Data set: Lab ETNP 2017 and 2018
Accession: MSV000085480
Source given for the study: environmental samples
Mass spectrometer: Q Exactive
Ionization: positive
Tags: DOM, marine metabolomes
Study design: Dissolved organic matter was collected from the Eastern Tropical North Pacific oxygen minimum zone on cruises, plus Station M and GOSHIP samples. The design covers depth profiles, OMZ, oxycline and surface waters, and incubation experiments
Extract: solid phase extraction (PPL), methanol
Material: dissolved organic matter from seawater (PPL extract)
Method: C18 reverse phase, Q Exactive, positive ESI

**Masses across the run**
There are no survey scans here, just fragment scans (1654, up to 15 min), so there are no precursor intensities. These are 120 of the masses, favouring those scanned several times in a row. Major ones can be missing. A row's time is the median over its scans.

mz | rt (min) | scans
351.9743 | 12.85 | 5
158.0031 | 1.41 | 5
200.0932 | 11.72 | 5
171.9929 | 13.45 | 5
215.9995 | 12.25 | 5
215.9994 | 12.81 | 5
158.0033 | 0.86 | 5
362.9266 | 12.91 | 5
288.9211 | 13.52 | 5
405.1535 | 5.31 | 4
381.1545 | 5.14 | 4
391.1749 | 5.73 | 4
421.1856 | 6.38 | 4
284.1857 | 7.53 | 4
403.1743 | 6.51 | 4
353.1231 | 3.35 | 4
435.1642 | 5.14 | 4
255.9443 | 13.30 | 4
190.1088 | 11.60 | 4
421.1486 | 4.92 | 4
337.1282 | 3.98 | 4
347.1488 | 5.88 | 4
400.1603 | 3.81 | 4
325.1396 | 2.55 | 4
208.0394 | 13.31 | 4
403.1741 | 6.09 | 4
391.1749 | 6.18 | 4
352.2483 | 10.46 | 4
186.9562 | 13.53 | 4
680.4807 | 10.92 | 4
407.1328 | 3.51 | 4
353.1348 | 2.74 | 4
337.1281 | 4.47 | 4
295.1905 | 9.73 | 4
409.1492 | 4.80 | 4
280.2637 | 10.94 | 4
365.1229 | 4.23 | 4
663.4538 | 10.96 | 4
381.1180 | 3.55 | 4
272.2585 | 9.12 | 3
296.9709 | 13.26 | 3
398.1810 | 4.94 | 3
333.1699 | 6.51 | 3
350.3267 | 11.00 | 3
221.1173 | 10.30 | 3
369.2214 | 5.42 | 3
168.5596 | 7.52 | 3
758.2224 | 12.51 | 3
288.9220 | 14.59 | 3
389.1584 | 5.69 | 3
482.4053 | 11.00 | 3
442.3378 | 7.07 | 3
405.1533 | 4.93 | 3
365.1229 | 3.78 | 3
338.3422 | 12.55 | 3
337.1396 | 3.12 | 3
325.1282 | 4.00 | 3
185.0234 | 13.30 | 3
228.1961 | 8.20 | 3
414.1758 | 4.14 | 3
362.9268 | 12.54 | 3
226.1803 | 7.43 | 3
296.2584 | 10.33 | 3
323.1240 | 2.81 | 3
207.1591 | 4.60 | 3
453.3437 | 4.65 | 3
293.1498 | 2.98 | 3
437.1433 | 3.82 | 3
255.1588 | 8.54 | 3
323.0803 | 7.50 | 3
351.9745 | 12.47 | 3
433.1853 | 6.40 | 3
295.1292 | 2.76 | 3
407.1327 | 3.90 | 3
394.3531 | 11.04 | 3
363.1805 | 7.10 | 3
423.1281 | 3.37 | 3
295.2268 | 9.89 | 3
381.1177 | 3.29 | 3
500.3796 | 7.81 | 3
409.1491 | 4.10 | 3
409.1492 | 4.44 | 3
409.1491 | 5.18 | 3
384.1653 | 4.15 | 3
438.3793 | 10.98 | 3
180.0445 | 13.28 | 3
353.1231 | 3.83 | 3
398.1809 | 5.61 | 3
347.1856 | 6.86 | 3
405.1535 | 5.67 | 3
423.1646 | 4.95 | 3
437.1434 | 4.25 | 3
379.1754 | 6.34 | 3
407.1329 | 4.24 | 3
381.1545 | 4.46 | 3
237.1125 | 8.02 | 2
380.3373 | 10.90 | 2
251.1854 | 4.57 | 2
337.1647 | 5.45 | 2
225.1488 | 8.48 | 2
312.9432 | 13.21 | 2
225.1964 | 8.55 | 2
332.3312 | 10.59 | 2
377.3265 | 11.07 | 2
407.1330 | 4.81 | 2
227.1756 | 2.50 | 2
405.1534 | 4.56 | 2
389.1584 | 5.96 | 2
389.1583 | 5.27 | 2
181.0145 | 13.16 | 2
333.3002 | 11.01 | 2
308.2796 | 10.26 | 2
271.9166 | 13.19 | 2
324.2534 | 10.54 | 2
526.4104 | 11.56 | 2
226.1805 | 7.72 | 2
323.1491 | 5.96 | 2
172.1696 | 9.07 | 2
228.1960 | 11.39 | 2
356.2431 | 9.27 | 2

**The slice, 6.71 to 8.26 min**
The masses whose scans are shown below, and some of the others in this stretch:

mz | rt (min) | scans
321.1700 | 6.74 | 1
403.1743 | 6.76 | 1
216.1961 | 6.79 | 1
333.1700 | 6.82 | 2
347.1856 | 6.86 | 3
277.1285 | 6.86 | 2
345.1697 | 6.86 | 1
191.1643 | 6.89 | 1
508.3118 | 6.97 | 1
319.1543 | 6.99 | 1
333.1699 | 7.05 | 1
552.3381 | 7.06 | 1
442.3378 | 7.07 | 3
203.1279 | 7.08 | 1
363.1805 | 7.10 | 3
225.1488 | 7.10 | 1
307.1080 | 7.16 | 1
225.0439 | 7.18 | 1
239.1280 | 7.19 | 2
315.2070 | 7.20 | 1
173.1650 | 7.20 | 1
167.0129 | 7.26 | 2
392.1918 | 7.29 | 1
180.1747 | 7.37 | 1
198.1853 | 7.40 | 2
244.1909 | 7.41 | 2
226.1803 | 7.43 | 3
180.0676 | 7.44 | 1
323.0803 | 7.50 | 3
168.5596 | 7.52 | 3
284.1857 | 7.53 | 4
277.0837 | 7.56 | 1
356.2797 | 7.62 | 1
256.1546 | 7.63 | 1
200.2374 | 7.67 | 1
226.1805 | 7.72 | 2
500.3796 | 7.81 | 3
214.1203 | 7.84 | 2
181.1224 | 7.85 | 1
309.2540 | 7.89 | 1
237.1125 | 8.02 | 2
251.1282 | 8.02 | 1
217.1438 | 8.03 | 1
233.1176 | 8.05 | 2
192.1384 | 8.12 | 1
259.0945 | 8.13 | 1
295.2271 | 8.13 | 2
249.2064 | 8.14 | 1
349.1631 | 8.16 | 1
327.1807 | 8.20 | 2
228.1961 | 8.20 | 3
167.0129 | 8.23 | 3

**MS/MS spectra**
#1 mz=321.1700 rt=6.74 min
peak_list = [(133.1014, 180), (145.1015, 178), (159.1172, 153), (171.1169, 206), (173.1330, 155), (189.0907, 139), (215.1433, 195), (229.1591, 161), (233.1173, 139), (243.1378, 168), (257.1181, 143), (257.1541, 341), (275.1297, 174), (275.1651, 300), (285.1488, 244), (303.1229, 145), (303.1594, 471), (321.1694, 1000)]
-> C18H25O5+; most likely C18H24O5 as [M+H]+. No structure assigned.
Fragment ions:
133.1014: C10H13+ (C8H12O5 lost)
145.1015: C11H13+ (C7H12O5 lost)
159.1172: C12H15+ (C6H10O5 lost)
171.1169: C13H15+ (C5H10O5 lost)
173.1330: C13H17+ (C5H8O5 lost)
189.0907: C12H13O2+ (C6H12O3 lost)
215.1433: C15H19O+ (C3H6O4 lost)
229.1591: C16H21O+ (C2H4O4 lost)
233.1173: C14H17O3+ (C4H8O2 lost)
243.1378: C16H19O2+ (C2H6O3 lost)
257.1181: C16H17O3+
257.1541: C17H21O2+ (CH2O2 + H2O lost)
275.1651: C17H23O3+ (CH2O2 lost)
285.1488: C18H21O3+ (2 H2O lost)
303.1594: C18H23O4+ (H2O lost)
321.1694: C18H25O5+ (precursor)

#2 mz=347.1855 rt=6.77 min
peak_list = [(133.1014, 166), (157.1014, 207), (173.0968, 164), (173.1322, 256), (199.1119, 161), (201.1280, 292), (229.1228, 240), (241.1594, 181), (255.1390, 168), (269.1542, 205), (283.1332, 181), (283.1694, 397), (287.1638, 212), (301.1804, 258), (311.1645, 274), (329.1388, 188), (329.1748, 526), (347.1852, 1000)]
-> The ion is C20H27O5+.
Fragment ions:
133.1014: C10H13+
157.1014: C12H13+ (C8H14O5 lost)
173.0968: C12H13O+ (C8H14O4 lost)
173.1322: C13H17+ (C7H10O5 lost)
199.1119: C14H15O+ (C6H12O4 lost)
201.1280: C14H17O+ (C6H10O4 lost)
229.1228: C15H17O2+ (C5H10O3 lost)
241.1594: C17H21O+ (C3H6O4 lost)
255.1390: C17H19O2+ (C3H8O3 lost)
269.1542: C18H21O2+ (C2H6O3 lost)
283.1332: C18H19O3+
283.1694: C19H23O2+ (CH2O2 + H2O lost)
287.1638: C18H23O3+ (C2H4O2 lost)
301.1804: C19H25O3+ (CH2O2 lost)
311.1645: C20H23O3+ (2 H2O lost)
329.1748: C20H25O4+ (H2O lost)
347.1852: C20H27O5+ (precursor)

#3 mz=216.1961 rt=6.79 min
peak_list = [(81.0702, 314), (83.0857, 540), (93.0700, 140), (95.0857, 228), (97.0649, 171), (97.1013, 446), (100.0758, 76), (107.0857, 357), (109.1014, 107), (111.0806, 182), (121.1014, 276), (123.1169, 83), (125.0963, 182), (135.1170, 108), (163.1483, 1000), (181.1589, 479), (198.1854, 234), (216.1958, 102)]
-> The ion is C12H26NO2+.
Fragment ions:
81.0702: C6H9+
83.0857: C6H11+ (C6H15NO2 lost)
93.0700: C7H9+
95.0857: C7H11+
97.0649: C6H9O+
97.1013: C7H13+ (C5H13NO2 lost)
100.0758: C5H10NO+ (C7H16O lost)
107.0857: C8H11+
109.1014: C8H13+
111.0806: C7H11O+
121.1014: C9H13+
123.1169: C9H15+
135.1170: C10H15+
163.1483: C12H19+ (2 H2O + NH3 lost)
181.1589: C12H21O+ (H2O + NH3 lost)
198.1854: C12H24NO+ (H2O lost)
216.1958: C12H26NO2+ (precursor)

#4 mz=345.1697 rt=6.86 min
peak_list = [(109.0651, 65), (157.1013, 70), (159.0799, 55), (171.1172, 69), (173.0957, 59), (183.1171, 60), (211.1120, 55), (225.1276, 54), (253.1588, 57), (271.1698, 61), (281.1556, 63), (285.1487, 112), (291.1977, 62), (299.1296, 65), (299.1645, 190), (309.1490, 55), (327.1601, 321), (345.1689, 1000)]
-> The ion is C20H25O5+.
Fragment ions:
109.0651: C7H9O+
157.1013: C12H13+ (C8H12O5 lost)
159.0799: C11H11O+ (C9H14O4 lost)
171.1172: C13H15+ (C7H10O5 lost)
173.0957: C12H13O+ (C8H12O4 lost)
183.1171: C14H15+ (C6H10O5 lost)
211.1120: C15H15O+ (C5H10O4 lost)
225.1276: C16H17O+ (C4H8O4 lost)
253.1588: C18H21O+ (C2H4O4 lost)
271.1698: C18H23O2+ (C2H2O3 lost)
285.1487: C18H21O3+ (C2H4O2 lost)
299.1645: C19H23O3+ (CH2O2 lost)
309.1490: C20H21O3+ (2 H2O lost)
327.1601: C20H23O4+ (H2O lost)
345.1689: C20H25O5+ (precursor)

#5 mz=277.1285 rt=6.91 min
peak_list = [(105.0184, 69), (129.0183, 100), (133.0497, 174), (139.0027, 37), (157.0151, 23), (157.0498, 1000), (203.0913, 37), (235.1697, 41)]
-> C12H20O7, seen as [M+H]+. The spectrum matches Triethyl citrate, CCOC(=O)CC(O)(CC(=O)OCC)C(=O)OCC (MSI level 2). Belongs to Carboxylic acids and derivatives.
Fragment ions:
105.0184: C3H5O4+ (C9H16O3 lost)
129.0183: C5H5O4+ (C7H16O3 lost)
133.0497: C5H9O4+ (C7H12O3 lost)
157.0498: C7H9O4+ (C5H12O3 lost)
203.0913: C9H15O5+ (C3H6O2 lost)

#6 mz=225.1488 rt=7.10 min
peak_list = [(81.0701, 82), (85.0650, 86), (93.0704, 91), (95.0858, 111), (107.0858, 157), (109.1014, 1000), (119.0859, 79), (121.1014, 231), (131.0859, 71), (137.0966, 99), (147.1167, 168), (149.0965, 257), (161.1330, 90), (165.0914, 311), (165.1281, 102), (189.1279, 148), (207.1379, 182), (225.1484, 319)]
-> C13H21O3+; most likely C13H20O3 as [M+H]+. No structure assigned.
Fragment ions:
81.0701: C6H9+ (C7H12O3 lost)
85.0650: C5H9O+ (C8H12O2 lost)
93.0704: C7H9+ (C6H12O3 lost)
95.0858: C7H11+ (C6H10O3 lost)
107.0858: C8H11+ (C5H10O3 lost)
109.1014: C8H13+ (C5H8O3 lost)
119.0859: C9H11+ (C4H10O3 lost)
121.1014: C9H13+ (C4H8O3 lost)
131.0859: C10H11+
137.0966: C9H13O+ (C4H8O2 lost)
147.1167: C11H15+ (C2H6O3 lost)
149.0965: C10H13O+ (C3H8O2 lost)
161.1330: C12H17+ (CH2O2 + H2O lost)
165.0914: C10H13O2+ (C3H8O lost)
165.1281: C11H17O+ (C2H4O2 lost)
189.1279: C13H17O+ (2 H2O lost)
207.1379: C13H19O2+ (H2O lost)
225.1484: C13H21O3+ (precursor)

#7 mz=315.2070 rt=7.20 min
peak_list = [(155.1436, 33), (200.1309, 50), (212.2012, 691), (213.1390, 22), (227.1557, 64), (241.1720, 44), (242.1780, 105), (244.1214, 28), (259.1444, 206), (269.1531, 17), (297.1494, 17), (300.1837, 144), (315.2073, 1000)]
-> The ion is C19H27N2O2+. A better scan would help confirm this.

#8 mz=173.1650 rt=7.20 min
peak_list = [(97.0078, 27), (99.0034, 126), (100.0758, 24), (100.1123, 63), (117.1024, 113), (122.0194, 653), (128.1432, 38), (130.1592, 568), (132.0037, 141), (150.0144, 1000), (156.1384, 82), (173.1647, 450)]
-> The ion is C9H21N2O+. Some main peaks are unassigned, so the spectrum may be mixed.

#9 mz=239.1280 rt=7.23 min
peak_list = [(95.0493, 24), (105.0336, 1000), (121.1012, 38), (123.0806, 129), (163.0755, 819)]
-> C13H19O4+; most likely C13H18O4 as [M+H]+. No structure assigned. Class: Benzene and substituted derivatives.
Fragment ions:
105.0336: C7H5O+ (C6H14O3 lost)
123.0806: C8H11O+ (C5H8O3 lost)
163.0755: C10H11O2+ (C3H8O2 lost)

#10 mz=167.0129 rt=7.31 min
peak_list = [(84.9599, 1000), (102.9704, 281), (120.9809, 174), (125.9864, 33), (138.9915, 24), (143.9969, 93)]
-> Likely inorganic or metal-containing ion.

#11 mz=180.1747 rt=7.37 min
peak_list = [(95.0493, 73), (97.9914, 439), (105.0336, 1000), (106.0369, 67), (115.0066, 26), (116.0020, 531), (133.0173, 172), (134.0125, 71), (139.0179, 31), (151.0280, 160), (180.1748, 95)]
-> The ion is C12H22N+. A better scan would help confirm this. Some main peaks are unassigned, so the spectrum may be mixed.

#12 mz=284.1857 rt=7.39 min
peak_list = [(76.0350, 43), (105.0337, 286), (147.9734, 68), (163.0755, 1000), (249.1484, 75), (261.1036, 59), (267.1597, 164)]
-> Ion formula probably C15H26NO4+. Some main peaks are unassigned, so the spectrum may be mixed.

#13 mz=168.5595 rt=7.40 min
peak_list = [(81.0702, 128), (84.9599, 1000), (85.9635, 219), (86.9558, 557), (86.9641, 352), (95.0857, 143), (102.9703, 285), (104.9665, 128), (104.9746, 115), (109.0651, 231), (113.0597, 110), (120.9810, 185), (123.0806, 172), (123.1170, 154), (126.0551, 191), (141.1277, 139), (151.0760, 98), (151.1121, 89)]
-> Likely inorganic or metal-containing ion. A better scan would help confirm this.

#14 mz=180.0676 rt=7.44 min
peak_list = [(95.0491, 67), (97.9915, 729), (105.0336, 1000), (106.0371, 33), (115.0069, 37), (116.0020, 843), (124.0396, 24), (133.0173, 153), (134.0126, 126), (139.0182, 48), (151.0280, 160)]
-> Likely calcium adduct ion: CaC6H15NONa+.

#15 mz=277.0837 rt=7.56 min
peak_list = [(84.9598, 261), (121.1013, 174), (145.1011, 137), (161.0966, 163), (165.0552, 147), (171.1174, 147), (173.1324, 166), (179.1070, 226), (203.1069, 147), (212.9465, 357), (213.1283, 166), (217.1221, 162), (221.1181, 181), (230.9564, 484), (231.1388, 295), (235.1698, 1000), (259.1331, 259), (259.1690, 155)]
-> Ion formula probably C13H18KO4+. This ion alone may not settle the call.

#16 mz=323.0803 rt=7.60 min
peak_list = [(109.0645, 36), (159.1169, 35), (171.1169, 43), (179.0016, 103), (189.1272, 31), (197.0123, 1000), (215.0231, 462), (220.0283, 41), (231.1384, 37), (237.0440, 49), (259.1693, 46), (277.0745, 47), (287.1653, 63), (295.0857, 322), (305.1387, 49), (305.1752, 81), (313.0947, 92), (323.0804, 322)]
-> Likely metal adduct ion.

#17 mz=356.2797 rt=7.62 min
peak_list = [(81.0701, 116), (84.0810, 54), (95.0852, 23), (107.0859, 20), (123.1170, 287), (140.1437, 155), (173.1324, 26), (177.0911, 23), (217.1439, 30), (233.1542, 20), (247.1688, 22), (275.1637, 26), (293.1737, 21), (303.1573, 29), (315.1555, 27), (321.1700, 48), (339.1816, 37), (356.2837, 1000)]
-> Formula candidates: C20H38NO4+ 0.71. If C20H38NO4+: assigned ions: 217.1439 C11H21O4+, 177.0911 C11H13O2+, 173.1324 C13H17+, 140.1437 C9H18N+, 123.1170 C9H15+, 107.0859 C8H11+, 95.0852 C7H11+, 84.0810 C5H10N+, 81.0701 C6H9+.

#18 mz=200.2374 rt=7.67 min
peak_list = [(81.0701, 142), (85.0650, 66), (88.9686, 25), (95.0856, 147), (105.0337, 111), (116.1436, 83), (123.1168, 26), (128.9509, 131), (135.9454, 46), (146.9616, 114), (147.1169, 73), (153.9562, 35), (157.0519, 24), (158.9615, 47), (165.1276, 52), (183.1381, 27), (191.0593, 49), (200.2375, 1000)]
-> Ion formula probably C13H30N+.

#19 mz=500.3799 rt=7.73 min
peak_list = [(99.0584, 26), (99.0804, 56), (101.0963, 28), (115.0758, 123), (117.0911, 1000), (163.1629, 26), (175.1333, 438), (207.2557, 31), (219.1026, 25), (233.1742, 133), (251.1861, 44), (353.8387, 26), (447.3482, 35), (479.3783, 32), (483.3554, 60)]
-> Likely PPG (8), CC(O)COC(C)COC(C)COC(C)COC(C)COC(C)COC(C)COC(C)CO (C24H50O9, [M+NH4]+). Class: Organooxygen compounds.
Chance of each structure for C24H50O9 [M+NH4]+:
PPG (8), CC(O)COC(C)COC(C)COC(C)COC(C)COC(C)COC(C)COC(C)CO: 77%
OCCCOCCCOCCCOCCCOCCCOCCCOCCCOCCCO: 5%
CC(O)COC(C)COC(C)COC(C)COCC(C)OCC(C)OCC(C)OCC(C)O: 4%
other: 14%
Fragment ions:
99.0804: C6H11O+
115.0758: C6H11O2+
117.0911: C6H13O2+
175.1333: C9H19O3+
233.1742: C12H25O4+
251.1861: C12H27O5+

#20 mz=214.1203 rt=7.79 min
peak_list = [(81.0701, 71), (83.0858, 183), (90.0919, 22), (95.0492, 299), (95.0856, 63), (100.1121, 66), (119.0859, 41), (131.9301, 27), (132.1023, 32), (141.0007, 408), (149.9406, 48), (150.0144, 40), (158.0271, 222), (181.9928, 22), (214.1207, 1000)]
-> The ion is C12H17NNaO+. Class: Benzene and substituted derivatives. This ion alone may not settle the call.
Fragment ions:
81.0701: C6H9+ (C6H8NNaO lost)
83.0858: C6H11+ (C6H6NNaO lost)
90.0919: C4H12NO+ (C8H5Na lost)
95.0492: C6H7O+ (C6H10NNa lost)
95.0856: C7H11+ (C5H6NNaO lost)
100.1121: C6H14N+ (C6H3NaO lost)
119.0859: C9H11+ (C3H6NNaO lost)
214.1207: C12H17NNaO+ (precursor)

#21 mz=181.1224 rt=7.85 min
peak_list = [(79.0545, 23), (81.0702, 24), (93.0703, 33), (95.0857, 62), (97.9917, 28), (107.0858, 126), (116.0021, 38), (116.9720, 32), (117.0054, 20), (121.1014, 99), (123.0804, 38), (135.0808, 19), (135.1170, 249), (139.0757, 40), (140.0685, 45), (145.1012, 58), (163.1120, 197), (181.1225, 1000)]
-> Likely Dihydroactinidiolide, CC1(C)CCCC2(C)OC(=O)C=C12 (C11H16O2, [M+H]+). Class: Benzofurans.
Chance of each structure for C11H16O2 [M+H]+:
Dihydroactinidiolide, CC1(C)CCCC2(C)OC(=O)C=C12: 82%
other: 18%
Fragment ions:
79.0545: C6H7+ (C5H10O2 lost)
81.0702: C6H9+ (C5H8O2 lost)
93.0703: C7H9+ (C4H8O2 lost)
95.0857: C7H11+ (C4H6O2 lost)
107.0858: C8H11+ (C3H6O2 lost)
121.1014: C9H13+ (C2H4O2 lost)
123.0804: C8H11O+ (C3H6O lost)
135.0808: C9H11O+ (C2H6O lost)
135.1170: C10H15+ (CH2O2 lost)
139.0757: C8H11O2+ (C3H6 lost)
145.1012: C11H13+ (2 H2O lost)
163.1120: C11H15O+ (H2O lost)
181.1225: C11H17O2+ (precursor)

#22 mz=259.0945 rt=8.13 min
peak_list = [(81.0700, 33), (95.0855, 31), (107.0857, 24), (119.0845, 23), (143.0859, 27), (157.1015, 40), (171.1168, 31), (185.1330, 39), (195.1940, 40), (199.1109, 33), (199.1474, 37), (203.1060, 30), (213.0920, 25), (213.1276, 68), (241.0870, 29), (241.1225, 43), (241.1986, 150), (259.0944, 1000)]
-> C13H16NaO4+; most likely C13H16O4 as [M+Na]+. No structure assigned.

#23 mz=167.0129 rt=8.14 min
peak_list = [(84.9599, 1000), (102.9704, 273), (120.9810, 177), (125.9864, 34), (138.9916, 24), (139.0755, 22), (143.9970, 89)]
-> Likely inorganic or metal-containing ion.

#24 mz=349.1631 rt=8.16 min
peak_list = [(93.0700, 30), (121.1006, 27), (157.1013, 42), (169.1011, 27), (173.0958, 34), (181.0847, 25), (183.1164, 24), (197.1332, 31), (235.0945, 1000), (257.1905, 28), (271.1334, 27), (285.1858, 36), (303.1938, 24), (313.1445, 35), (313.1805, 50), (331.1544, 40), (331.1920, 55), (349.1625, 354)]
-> Ion formula probably C17H26NaO6+.
Fragment ions:
157.1013: C12H13+
235.0945: C11H16NaO4+ (C6H10O2 lost)
349.1625: C17H26NaO6+ (precursor)

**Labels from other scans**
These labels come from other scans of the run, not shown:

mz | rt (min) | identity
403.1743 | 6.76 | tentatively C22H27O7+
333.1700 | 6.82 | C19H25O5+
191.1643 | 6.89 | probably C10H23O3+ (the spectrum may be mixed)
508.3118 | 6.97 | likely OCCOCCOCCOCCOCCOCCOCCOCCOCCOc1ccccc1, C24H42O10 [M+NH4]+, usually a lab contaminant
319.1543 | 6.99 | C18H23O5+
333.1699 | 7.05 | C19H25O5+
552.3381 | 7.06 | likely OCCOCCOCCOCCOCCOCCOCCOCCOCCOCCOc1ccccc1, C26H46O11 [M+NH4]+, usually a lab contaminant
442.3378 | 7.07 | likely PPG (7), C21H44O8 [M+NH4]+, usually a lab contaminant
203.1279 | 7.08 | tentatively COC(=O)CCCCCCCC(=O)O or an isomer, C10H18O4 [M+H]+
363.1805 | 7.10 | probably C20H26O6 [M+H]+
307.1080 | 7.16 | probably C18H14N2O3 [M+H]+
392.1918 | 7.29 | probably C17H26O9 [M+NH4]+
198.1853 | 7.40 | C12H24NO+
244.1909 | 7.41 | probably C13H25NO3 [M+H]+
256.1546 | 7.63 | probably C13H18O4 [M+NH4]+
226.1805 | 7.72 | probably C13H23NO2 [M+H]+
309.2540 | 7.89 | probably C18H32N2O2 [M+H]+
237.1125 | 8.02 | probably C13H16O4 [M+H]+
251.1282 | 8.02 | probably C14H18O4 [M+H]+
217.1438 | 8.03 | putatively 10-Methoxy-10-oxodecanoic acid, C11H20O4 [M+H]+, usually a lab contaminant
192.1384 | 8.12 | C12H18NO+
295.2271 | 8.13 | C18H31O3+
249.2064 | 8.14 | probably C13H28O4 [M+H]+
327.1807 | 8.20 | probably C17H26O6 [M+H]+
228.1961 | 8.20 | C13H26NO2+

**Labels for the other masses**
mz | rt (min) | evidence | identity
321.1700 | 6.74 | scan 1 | probably C18H24O5 [M+H]+
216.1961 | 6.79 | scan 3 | C12H26NO2+
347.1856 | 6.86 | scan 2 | C20H27O5+
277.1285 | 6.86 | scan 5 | putatively Triethyl citrate, C12H20O7 [M+H]+, usually a lab contaminant
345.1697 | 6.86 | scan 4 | C20H25O5+
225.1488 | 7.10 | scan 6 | probably C13H20O3 [M+H]+
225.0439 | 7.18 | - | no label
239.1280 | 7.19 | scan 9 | probably C13H18O4 [M+H]+
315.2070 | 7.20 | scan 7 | probably C19H27N2O2+
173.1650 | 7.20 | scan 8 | probably C9H21N2O+ (the spectrum may be mixed)
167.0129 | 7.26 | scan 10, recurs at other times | probably an inorganic or metal-containing ion (perhaps background, or a peak's tail)
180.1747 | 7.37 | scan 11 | probably C12H22N+ (the spectrum may be mixed)
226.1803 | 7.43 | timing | probably [M+H-H2O]+ of the molecule that gives 244.1909 (C13H25NO3)
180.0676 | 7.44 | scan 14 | probably a calcium adduct ion
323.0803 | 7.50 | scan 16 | probably a metal adduct ion
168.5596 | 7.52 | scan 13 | probably an inorganic or metal-containing ion
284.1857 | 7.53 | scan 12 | tentatively C15H26NO4+ (the spectrum may be mixed)
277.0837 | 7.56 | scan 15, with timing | probably [M+K]+ of the molecule that gives 256.1546 (C13H18O4)
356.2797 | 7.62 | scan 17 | no label
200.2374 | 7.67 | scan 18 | tentatively C13H30N+
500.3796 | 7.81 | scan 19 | likely PPG (8), C24H50O9 [M+NH4]+, usually a lab contaminant
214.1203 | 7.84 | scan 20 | probably C12H17NNaO+
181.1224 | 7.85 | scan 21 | likely Dihydroactinidiolide, C11H16O2 [M+H]+
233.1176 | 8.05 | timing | probably [M+H-H2O]+ of the molecule that gives 251.1282 (C14H18O4)
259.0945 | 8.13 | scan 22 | probably C13H16O4 [M+Na]+
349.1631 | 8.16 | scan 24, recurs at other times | tentatively C17H26NaO6+ (perhaps background, or a peak's tail)
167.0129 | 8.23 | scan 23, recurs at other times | probably an inorganic or metal-containing ion (perhaps background, or a peak's tail)

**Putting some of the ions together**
- At 7.41 min, 2 masses probably come from one molecule, C13H25NO3: 244.1909 [M+H]+ and 226.1803 [M+H-H2O]+.
- At 7.63 min, 2 masses probably come from one molecule, C13H18O4: 256.1546 [M+NH4]+ and 277.0837 [M+K]+.
- At 8.02 min, 2 masses probably come from one molecule, C14H18O4: 251.1282 [M+H]+ and 233.1176 [M+H-H2O]+.